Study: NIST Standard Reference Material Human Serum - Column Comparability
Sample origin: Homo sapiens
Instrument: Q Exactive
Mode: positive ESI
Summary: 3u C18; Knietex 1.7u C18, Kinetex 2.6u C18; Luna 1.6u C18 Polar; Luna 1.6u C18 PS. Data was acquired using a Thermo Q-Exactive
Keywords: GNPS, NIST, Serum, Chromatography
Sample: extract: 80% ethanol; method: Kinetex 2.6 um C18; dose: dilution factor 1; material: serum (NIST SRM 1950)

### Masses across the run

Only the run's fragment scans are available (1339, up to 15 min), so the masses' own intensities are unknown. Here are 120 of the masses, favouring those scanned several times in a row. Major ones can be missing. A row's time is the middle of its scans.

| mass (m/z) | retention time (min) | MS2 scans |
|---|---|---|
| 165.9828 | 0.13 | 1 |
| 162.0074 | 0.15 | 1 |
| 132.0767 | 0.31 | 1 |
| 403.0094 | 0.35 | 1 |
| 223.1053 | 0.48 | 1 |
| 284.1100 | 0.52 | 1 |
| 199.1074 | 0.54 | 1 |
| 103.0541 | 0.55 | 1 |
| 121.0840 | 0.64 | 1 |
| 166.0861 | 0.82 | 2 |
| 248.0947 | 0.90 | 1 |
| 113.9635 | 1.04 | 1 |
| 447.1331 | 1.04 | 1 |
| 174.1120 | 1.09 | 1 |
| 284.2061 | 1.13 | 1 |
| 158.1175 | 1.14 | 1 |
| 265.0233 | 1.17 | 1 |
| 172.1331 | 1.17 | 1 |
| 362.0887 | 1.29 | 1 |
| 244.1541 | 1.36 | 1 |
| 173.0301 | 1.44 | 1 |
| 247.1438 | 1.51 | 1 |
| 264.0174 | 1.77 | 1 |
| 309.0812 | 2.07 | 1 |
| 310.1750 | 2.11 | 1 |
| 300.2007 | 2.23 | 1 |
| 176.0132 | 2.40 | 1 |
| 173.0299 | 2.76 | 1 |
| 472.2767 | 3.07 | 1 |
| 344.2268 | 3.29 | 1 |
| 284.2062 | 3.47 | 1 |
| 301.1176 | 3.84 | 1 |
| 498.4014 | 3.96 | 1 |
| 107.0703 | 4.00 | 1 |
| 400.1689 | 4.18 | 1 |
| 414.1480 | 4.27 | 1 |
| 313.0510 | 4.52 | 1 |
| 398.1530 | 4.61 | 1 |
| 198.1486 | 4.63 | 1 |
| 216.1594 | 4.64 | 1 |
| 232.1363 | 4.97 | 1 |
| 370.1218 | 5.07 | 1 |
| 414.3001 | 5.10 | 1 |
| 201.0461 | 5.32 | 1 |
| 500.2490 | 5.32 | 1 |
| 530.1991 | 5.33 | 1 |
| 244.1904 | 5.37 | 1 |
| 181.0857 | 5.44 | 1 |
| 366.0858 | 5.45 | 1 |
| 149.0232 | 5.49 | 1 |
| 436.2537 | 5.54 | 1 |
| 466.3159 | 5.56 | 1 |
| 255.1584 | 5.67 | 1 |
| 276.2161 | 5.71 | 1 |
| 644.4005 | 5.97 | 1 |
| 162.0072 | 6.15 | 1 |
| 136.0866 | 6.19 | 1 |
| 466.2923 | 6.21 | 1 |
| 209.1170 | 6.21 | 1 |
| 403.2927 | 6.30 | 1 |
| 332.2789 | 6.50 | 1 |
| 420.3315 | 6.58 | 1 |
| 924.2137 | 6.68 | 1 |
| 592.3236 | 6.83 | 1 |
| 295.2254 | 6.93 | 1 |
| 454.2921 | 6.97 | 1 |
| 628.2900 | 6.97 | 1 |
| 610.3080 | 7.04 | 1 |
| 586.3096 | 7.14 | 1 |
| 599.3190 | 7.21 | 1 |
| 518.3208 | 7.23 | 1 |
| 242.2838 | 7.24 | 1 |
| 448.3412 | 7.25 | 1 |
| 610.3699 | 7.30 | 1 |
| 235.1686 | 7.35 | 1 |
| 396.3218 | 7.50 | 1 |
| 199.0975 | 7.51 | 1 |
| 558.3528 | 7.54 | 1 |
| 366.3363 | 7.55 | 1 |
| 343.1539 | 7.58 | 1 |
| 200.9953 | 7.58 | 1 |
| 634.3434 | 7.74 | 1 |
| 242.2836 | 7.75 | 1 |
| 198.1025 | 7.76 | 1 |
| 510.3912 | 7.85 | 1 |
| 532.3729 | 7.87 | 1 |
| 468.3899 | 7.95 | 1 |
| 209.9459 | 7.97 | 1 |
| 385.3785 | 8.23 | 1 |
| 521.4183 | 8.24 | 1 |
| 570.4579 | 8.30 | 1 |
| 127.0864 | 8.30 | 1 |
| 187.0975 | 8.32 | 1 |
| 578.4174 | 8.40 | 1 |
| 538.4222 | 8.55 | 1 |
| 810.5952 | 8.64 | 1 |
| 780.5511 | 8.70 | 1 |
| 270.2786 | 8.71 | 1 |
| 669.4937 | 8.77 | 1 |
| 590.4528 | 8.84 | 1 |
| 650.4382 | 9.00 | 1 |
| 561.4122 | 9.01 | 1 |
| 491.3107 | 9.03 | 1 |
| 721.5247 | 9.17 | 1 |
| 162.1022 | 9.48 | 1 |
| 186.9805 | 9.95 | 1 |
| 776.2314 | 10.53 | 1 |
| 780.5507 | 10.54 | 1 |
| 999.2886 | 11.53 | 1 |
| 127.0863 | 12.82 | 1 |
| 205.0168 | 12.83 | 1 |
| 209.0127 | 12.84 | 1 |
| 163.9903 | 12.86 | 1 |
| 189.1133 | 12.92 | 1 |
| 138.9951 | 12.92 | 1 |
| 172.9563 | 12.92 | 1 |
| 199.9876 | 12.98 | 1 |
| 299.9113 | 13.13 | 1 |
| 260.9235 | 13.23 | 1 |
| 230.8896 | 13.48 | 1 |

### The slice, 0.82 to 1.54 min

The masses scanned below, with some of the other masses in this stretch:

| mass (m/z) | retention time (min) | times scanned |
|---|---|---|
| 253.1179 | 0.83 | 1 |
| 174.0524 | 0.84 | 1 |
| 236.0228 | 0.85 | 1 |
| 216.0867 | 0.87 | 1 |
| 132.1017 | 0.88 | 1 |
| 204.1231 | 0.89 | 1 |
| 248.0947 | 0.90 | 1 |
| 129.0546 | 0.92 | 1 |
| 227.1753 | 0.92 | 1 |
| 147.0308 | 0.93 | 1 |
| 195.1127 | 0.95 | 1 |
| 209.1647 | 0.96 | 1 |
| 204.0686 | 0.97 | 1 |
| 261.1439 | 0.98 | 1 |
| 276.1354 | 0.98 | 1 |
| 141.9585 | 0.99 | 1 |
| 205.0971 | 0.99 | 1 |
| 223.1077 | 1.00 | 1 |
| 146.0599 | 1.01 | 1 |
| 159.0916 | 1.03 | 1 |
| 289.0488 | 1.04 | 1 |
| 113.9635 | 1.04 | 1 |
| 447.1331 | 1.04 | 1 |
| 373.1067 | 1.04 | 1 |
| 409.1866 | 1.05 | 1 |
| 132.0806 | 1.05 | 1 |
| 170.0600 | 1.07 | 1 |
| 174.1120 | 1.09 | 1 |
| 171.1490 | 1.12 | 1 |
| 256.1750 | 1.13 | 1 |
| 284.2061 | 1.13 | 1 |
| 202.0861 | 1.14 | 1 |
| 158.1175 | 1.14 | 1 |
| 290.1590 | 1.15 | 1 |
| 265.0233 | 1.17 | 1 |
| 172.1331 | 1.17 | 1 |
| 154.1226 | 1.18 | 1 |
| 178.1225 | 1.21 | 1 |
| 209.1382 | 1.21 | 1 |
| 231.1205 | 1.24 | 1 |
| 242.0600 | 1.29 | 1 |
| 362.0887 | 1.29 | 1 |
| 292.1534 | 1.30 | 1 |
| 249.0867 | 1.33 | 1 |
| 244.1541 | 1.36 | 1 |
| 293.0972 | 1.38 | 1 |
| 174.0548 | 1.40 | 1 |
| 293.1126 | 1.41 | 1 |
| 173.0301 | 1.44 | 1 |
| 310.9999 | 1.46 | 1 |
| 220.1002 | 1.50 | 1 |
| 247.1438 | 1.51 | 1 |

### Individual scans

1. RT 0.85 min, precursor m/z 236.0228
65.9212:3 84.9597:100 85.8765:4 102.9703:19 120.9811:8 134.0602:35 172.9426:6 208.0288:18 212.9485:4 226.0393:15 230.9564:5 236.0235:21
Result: Reads as inorganic or metal-containing ion. A better scan would help confirm this. (p = 0.78)

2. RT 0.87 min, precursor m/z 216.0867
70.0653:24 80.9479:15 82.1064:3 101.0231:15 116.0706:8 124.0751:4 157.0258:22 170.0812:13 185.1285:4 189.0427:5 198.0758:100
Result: [M+H]+ of C9H13NO5, probably Succinyl-L-proline, O=C(O)CCC(=O)N1CCCC1C(=O)O. (p = 0.75). Class: Carboxylic acids and derivatives.
Ranked candidates for C9H13NO5 [M+H]+: Succinyl-L-proline, O=C(O)CCC(=O)N1CCCC1C(=O)O: 75%; something else: 25%
Peak formulas, by exact mass: m/z 70.0653 C4H8N+ pyrrolinium (proline/pyrrolidine immonium); m/z 101.0231 C4H5O3+ from *C(=O)CCC(=O)O; m/z 116.0706 C5H10NO2+ from *N1CCCC1C(=O)O; m/z 124.0751 C7H10NO+ loss of C2H4O4; m/z 170.0812 C8H12NO3+ loss of CH2O2; m/z 198.0758 C9H12NO4+ loss of H2O

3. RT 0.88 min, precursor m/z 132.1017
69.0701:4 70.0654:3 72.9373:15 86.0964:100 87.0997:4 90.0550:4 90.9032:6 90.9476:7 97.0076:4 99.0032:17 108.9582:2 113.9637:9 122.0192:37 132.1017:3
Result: C6H14NO2+; most likely C6H13NO2 as [M+H]+. No structure assigned. (p = 0.97).
Ranked candidates for C6H13NO2 [M+H]+: Leucine, CC(C)CC(N)C(=O)O: 30%; Isoleucine, CCC(C)C(N)C(=O)O: 13%; Norleucine, CCCCC(N)C(=O)O: 3%; something else: 54%
Peak formulas, by exact mass: m/z 69.0701 C5H9+ loss of CH5NO2; m/z 86.0964 C5H12N+ loss of CH2O2; m/z 132.1017 precursor

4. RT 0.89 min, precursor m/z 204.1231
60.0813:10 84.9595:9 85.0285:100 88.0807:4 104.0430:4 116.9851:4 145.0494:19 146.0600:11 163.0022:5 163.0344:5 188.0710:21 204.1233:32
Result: Candidate ion formulas, none certain: C9H18NO4+, score 0.57. Under C9H18NO4+: fragment formulas: 145.0494 C6H9O4+, 85.0285 C4H5O2+, 60.0813 C3H10N+. Neutral losses: C3H9N to 145.0494.

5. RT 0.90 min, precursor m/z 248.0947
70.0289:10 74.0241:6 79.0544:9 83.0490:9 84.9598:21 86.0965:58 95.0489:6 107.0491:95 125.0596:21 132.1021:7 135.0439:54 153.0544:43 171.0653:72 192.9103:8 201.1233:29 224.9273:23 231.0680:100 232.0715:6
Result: The ion is C10H18NO4S+. (p = 0.97).
Peak formulas, by exact mass: m/z 79.0544 C6H7+; m/z 83.0490 C5H7O+; m/z 95.0489 C6H7O+; m/z 107.0491 C7H7O+; m/z 125.0596 C7H9O2+; m/z 135.0439 C8H7O2+; m/z 153.0544 C8H9O3+; m/z 171.0653 C8H11O4+ loss of C2H7NS; m/z 231.0680 C10H15O4S+ loss of NH3

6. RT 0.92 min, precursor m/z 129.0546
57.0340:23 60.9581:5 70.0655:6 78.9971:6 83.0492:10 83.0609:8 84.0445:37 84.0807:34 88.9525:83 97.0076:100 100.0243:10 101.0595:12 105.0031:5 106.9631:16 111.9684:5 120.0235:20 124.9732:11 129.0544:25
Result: Neutral losses: CO to 101.0595, CH2O2 to 83.0492. Fragments with one fitting formula: 101.0595 C5H9O2+, 84.0445 C4H6NO+, 83.0609 C4H7N2+, 83.0492 C5H7O+, 57.0340 C3H5O+.

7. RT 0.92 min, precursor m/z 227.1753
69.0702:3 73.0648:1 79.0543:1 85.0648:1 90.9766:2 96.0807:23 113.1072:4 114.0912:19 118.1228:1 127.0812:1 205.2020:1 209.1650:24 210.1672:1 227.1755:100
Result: The ion is C12H23N2O2+. (p = 0.99).
Peak formulas, by exact mass: m/z 69.0702 C5H9+; m/z 79.0543 C6H7+; m/z 96.0807 C6H10N+; m/z 113.1072 C6H13N2+; m/z 114.0912 C6H12NO+; m/z 209.1650 C12H21N2O+ loss of H2O; m/z 227.1755 precursor

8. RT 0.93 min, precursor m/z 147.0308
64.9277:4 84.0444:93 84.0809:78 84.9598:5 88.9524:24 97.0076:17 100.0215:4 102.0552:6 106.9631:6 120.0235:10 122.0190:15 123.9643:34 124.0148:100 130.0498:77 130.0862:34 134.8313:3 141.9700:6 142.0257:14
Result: Fragments with one fitting formula: 84.0444 C4H6NO+.

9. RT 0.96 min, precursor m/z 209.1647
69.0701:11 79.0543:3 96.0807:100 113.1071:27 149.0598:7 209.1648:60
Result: The ion is C12H21N2O+. (p = 0.99).
Ranked candidates for C12H20N2O [M+H]+: 1-(3,4,5,6-tetrahydro-2H-azepin-7-yl)azepan-2-one, O=C1CCCCCN1C1=NCCCCC1: 12%; something else: 88%
Peak formulas, by exact mass: m/z 69.0701 C5H9+; m/z 96.0807 C6H10N+; m/z 113.1071 C6H13N2+ loss of C6H8O; m/z 209.1648 precursor

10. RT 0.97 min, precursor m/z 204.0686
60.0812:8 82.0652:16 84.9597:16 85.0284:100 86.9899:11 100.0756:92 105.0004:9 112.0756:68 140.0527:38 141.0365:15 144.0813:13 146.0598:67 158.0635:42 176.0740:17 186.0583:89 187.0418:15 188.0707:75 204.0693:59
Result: The ion is C8H14NO3S+. (p = 0.96).
Peak formulas, by exact mass: m/z 60.0812 C3H10N+; m/z 82.0652 C5H8N+; m/z 85.0284 C4H5O2+; m/z 86.9899 C3H3OS+; m/z 100.0756 C5H10NO+; m/z 105.0004 C3H5O2S+ loss of C5H9NO; m/z 112.0756 C6H10NO+ loss of C2H4O2S; m/z 140.0527 C7H10NS+ loss of CH2O2 + H2O; m/z 141.0365 C7H9OS+ loss of CH5NO2; m/z 158.0635 C7H12NOS+ loss of CH2O2; m/z 176.0740 C7H14NO2S+ loss of CO; m/z 186.0583 C8H12NO2S+ loss of H2O; m/z 187.0418 C8H11O3S+ loss of NH3; m/z 204.0693 precursor

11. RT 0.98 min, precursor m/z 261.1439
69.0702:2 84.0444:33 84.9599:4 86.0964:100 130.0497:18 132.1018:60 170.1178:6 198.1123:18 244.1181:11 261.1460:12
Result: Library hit: gamma-Glutamylleucine; C11H20N2O5; [M+H]+; CC(C)CC(N=C(O)CCC(N)C(=O)O)C(=O)O. Regioisomers cannot be ruled out by MS2.
Peak formulas, by exact mass: m/z 84.0444 C4H6NO+; m/z 86.0964 C5H12N+; m/z 130.0497 C5H8NO3+; m/z 132.1018 C6H14NO2+; m/z 170.1178 C9H16NO2+ loss of C2H5NO3; m/z 198.1123 C10H16NO3+ loss of CH5NO2; m/z 244.1181 C11H18NO5+ loss of NH3; m/z 261.1460 precursor

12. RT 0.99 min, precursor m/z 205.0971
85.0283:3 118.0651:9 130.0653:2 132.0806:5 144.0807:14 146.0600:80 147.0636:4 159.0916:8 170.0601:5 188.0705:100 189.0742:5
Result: Putatively Tryptophan (C11H12N2O2, [M+H]+): NC(Cc1c[nH]c2ccccc12)C(=O)O Alternative with the same formula: O=C(O)CNCc1c[nH]c2ccccc12.
Peak formulas, by exact mass: m/z 118.0651 C8H8N+ loss of C3H5NO2; m/z 130.0653 C9H8N+ loss of C2H5NO2; m/z 132.0806 C9H10N+ loss of C2H3NO2; m/z 144.0807 C10H10N+ loss of CH3NO2; m/z 146.0600 C9H8NO+ loss of C2H5NO; m/z 159.0916 C10H11N2+ loss of CH2O2; m/z 170.0601 C11H8NO+ loss of H2O + NH3; m/z 188.0705 C11H10NO2+ loss of NH3

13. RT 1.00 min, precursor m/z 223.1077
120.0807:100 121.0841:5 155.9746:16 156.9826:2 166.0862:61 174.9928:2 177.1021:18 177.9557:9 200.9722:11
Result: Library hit: Glycyl-L-phenylalanine; C11H14N2O3; [M+H]+; NCC(=O)NC(Cc1ccccc1)C(=O)O.
Peak formulas, by exact mass: m/z 120.0807 C8H10N+ phenylalanine immonium; m/z 166.0862 C9H12NO2+ from *NC(Cc1ccccc1)C(=O)O; m/z 177.1021 C10H13N2O+ loss of CH2O2

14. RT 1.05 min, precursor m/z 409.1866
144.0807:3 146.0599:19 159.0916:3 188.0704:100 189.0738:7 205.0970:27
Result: Comes out with scan 12, and the two masses fit one molecule, C11H12N2O2, as [M+H]+ there and [2M+H]+ here. That would make the ion C22H25N4O4+.
Peak formulas, by exact mass: m/z 146.0599 C9H8NO+; m/z 188.0704 C11H10NO2+; m/z 205.0970 C11H13N2O2+

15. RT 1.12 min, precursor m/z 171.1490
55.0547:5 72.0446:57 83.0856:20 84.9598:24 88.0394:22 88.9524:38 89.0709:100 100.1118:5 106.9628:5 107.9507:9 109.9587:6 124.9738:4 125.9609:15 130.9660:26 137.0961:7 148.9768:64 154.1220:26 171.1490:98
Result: C9H19N2O+; most likely C9H18N2O as [M+H]+. No structure assigned. (p = 0.93).
Ranked candidates for C9H18N2O [M+H]+: 3-Cyclohexyl-1,1-dimethylurea, CN(C)C(=O)NC1CCCCC1: 36%; something else: 64%
Peak formulas, by exact mass: m/z 55.0547 C4H7+; m/z 72.0446 C3H6NO+ loss of C6H13N; m/z 83.0856 C6H11+ loss of C3H8N2O; m/z 89.0709 C3H9N2O+ loss of C6H10; m/z 100.1118 C6H14N+ loss of C3H5NO; m/z 154.1220 C9H16NO+ loss of NH3; m/z 171.1490 precursor

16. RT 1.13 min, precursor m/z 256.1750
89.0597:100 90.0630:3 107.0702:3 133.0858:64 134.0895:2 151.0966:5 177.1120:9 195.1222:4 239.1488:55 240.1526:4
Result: Formula C10H22O6, ion [M+NH4]+. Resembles pentaethylene glycol (C(COCCOCCOCCO)OCCO) but not peak for peak; possibly an isomer.
Peak formulas, by exact mass: m/z 89.0597 C4H9O2+; m/z 133.0858 C6H13O3+; m/z 177.1120 C8H17O4+

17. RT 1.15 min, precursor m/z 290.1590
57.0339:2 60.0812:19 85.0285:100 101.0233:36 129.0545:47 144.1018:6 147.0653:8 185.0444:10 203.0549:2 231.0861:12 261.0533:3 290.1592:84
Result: CAR 6:1;O2, C13H23NO6, [M+H]+; acylcarnitine by its class-specific fragments. Only the carbons, unsaturation and extra oxygens of the chain are known.
Peak formulas, by exact mass: m/z 60.0812 C3H10N+; m/z 85.0285 C4H5O2+; m/z 101.0233 C4H5O3+; m/z 129.0545 C6H9O3+; m/z 144.1018 C7H14NO2+; m/z 147.0653 C6H11O4+; m/z 231.0861 C10H15O6+ loss of C3H9N; m/z 290.1592 precursor

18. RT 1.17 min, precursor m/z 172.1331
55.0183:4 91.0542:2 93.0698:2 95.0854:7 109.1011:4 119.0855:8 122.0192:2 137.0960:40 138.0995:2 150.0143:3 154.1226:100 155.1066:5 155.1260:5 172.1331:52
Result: [M+H]+ of gabapentin (C9H17NO2); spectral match. NCC1(CC(=O)O)CCCCC1 A positional isomer or stereoisomer could give the same spectrum.
Peak formulas, by exact mass: m/z 55.0183 C3H3O+; m/z 91.0542 C7H7+; m/z 93.0698 C7H9+; m/z 95.0854 C7H11+ loss of C2H7NO2; m/z 109.1011 C8H13+ loss of CH5NO2; m/z 119.0855 C9H11+ loss of 2 H2O + NH3; m/z 137.0960 C9H13O+ loss of H2O + NH3; m/z 154.1226 C9H16NO+ loss of H2O; m/z 155.1066 C9H15O2+ loss of NH3; m/z 172.1331 precursor

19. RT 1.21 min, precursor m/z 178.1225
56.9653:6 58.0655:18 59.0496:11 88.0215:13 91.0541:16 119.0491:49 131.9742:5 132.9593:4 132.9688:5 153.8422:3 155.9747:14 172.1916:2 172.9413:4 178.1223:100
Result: The ion is C11H16NO+. (p = 1.00).
Ranked candidates for C11H16NO [M]+: trimethyl(phenacyl)azanium, C[N+](C)(C)CC(=O)c1ccccc1: 23%; (3-formylphenyl)methyl-trimethylazanium, C[N+](C)(C)Cc1cccc(C=O)c1: 18%; (2-formylphenyl)methyl-trimethylazanium, C[N+](C)(C)Cc1ccccc1C=O: 17%; (4-formylphenyl)methyl-trimethylazanium, C[N+](C)(C)Cc1ccc(C=O)cc1: 4%; something else: 38%
Peak formulas, by exact mass: m/z 58.0655 C3H8N+; m/z 59.0496 C3H7O+; m/z 91.0541 C7H7+ loss of C4H9NO; m/z 119.0491 C8H7O+ loss of C3H9N; m/z 178.1223 precursor

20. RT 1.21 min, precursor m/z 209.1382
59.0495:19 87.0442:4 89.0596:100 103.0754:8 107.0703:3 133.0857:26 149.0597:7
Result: C9H21O5+; most likely C9H20O5 as [M+H]+. No structure assigned. (p = 0.99).
Ranked candidates for C9H20O5 [M+H]+: 2-[2-[2-(2-hydroxyethoxy)ethoxy]ethoxy]propan-1-ol, CC(CO)OCCOCCOCCO (in silico): 16%; COCCOCCOCCOCCO: 6%; something else: 78%
Peak formulas, by exact mass: m/z 59.0495 C3H7O+; m/z 89.0596 C4H9O2+; m/z 103.0754 C5H11O2+; m/z 133.0857 C6H13O3+ loss of C3H8O2

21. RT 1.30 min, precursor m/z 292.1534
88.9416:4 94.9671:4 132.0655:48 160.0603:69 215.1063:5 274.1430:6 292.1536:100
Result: Best formula C16H21NO4 as [M+H]+; not identified further.
Peak formulas, by exact mass: m/z 132.0655 C5H10NO3+; m/z 160.0603 C6H10NO4+; m/z 215.1063 C14H15O2+ loss of C2H7NO2; m/z 274.1430 C16H20NO3+ loss of H2O; m/z 292.1536 precursor

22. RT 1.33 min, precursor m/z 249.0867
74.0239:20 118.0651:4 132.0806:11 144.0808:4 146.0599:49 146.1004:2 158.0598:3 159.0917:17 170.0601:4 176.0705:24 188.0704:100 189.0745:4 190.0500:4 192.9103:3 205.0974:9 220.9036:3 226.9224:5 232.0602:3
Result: C12H13N2O4+; most likely C12H12N2O4 as [M+H]+. No structure assigned. (p = 0.97).
Ranked candidates for C12H12N2O4 [M+H]+: 3-(2-amino-2-carboxyethyl)indole-1-carboxylic acid, NC(Cc1cn(C(=O)O)c2ccccc12)C(=O)O: 32%; 2-(carboxyamino)-3-(1H-indol-3-yl)propanoic acid, O=C(O)NC(Cc1c[nH]c2ccccc12)C(=O)O: 14%; something else: 54%
Peak formulas, by exact mass: m/z 74.0239 C2H4NO2+; m/z 132.0806 C9H10N+; m/z 144.0808 C10H10N+; m/z 146.0599 C9H8NO+; m/z 159.0917 C10H11N2+ loss of C2H2O4; m/z 170.0601 C11H8NO+ loss of CH5NO3; m/z 176.0705 C10H10NO2+ loss of C2H3NO2; m/z 188.0704 C11H10NO2+ loss of CH3NO2; m/z 190.0500 C10H8NO3+ loss of C2H5NO; m/z 205.0974 C11H13N2O2+ loss of CO2

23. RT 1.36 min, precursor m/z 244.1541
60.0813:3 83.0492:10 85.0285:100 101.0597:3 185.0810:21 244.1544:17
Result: CAR 5:1, C12H22NO4, [M]+ (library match).
Peak formulas, by exact mass: m/z 60.0813 C3H10N+; m/z 83.0492 C5H7O+; m/z 85.0285 C4H5O2+; m/z 101.0597 C5H9O2+; m/z 185.0810 C9H13O4+ loss of C3H9N; m/z 244.1544 precursor

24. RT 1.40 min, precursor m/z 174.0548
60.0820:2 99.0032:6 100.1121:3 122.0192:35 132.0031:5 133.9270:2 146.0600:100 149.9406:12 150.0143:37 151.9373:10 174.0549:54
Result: C10H8NO2+; most likely C10H7NO2 as [M+H]+. No structure assigned. (p = 0.94).
Ranked candidates for C10H7NO2 [M+H]+: 2-quinolinecarboxylic acid, O=C(O)c1ccc2ccccc2n1: 46%; something else: 54%
Peak formulas, by exact mass: m/z 146.0600 C9H8NO+ loss of CO; m/z 174.0549 precursor

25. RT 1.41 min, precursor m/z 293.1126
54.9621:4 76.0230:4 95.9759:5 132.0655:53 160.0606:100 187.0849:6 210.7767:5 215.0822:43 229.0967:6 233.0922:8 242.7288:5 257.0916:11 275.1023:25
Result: The ion is C14H17N2O5+. (p = 0.91).
Peak formulas, by exact mass: m/z 132.0655 C5H10NO3+; m/z 160.0606 C6H10NO4+; m/z 215.0822 C12H11N2O2+ loss of C2H6O3; m/z 229.0967 C13H13N2O2+ loss of CH2O2 + H2O; m/z 233.0922 C12H13N2O3+ loss of C2H4O2; m/z 257.0916 C14H13N2O3+ loss of 2 H2O; m/z 275.1023 C14H15N2O4+ loss of H2O

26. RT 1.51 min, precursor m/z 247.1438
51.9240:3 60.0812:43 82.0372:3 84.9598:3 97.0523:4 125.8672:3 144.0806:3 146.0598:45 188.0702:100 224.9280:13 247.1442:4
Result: The ion is C14H19N2O2+. (p = 1.00).
Peak formulas, by exact mass: m/z 60.0812 C3H10N+; m/z 146.0598 C9H8NO+; m/z 188.0702 C11H10NO2+ loss of C3H9N; m/z 247.1442 precursor

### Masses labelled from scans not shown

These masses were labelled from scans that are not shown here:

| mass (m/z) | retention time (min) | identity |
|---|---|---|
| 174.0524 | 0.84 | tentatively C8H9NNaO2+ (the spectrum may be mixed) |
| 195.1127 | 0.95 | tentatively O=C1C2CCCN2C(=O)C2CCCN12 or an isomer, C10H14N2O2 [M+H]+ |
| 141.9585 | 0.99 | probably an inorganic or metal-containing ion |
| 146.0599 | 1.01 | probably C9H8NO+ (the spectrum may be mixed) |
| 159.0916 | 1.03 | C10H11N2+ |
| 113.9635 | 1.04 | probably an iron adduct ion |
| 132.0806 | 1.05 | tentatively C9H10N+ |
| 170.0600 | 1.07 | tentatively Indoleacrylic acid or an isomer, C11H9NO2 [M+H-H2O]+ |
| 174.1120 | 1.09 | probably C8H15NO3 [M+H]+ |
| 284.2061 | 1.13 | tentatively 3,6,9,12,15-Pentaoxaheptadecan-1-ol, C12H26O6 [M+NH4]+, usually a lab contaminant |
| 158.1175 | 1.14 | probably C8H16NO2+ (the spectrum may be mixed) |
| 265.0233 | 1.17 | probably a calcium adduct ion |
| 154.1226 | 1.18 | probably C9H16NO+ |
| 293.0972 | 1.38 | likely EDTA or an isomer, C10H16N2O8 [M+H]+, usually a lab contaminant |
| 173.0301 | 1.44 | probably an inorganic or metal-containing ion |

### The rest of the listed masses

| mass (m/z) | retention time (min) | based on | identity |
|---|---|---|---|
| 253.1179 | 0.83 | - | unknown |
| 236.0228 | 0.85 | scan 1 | probably an inorganic or metal-containing ion |
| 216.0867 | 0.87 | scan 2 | likely Succinyl-L-proline, C9H13NO5 [M+H]+ |
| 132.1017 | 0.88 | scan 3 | probably C6H13NO2 [M+H]+ |
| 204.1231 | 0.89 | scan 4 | unknown |
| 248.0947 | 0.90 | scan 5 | C10H18NO4S+ |
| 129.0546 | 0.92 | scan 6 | unknown |
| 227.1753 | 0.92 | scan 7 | C12H23N2O2+ |
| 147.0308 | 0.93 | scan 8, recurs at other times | unknown (perhaps background, or a peak's tail) |
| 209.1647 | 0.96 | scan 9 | C12H21N2O+ |
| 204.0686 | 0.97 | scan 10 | C8H14NO3S+ |
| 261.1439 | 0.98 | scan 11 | putatively gamma-Glutamylleucine or an isomer, C11H20N2O5 [M+H]+ |
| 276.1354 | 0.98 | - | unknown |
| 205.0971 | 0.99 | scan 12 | putatively Tryptophan or an isomer, C11H12N2O2 [M+H]+ |
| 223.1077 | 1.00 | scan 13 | putatively Glycyl-L-phenylalanine, C11H14N2O3 [M+H]+ |
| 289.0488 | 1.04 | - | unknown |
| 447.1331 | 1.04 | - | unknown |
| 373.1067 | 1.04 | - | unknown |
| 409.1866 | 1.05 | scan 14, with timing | probably [2M+H]+ of the molecule that gives 205.0971 (putatively Tryptophan or an isomer) |
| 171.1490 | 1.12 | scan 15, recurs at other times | probably C9H18N2O [M+H]+ (perhaps background, or a peak's tail) |
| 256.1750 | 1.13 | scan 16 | tentatively pentaethylene glycol or an isomer, C10H22O6 [M+NH4]+, usually a lab contaminant |
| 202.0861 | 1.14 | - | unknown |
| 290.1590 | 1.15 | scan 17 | CAR 6:1;O2, C13H23NO6 [M+H]+ |
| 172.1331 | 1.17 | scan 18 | putatively gabapentin, C9H17NO2 [M+H]+ |
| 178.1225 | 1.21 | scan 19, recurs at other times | C11H16NO+ (perhaps background, or a peak's tail) |
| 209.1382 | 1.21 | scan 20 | probably C9H20O5 [M+H]+ |
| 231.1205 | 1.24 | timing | probably [M+Na]+ of the molecule that gives 209.1382 (C9H20O5) |
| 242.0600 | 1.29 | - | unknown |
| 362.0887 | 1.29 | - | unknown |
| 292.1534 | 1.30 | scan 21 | probably C16H21NO4 [M+H]+ |
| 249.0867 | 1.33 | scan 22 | probably C12H12N2O4 [M+H]+ |
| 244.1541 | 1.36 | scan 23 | putatively CAR 5:1, C12H22NO4 [M]+ |
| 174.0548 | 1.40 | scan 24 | probably C10H7NO2 [M+H]+ |
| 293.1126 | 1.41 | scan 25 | C14H17N2O5+ |
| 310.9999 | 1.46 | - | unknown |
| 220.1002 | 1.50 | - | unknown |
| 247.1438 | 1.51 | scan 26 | C14H19N2O2+ |

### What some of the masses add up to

- At 0.99 min, 2 masses probably come from one molecule, putatively Tryptophan or an isomer (C11H12N2O2): 205.0971 [M+H]+ and 409.1866 [2M+H]+.
- At 1.21 min, 2 masses probably come from one molecule, C9H20O5: 209.1382 [M+H]+ and 231.1205 [M+Na]+.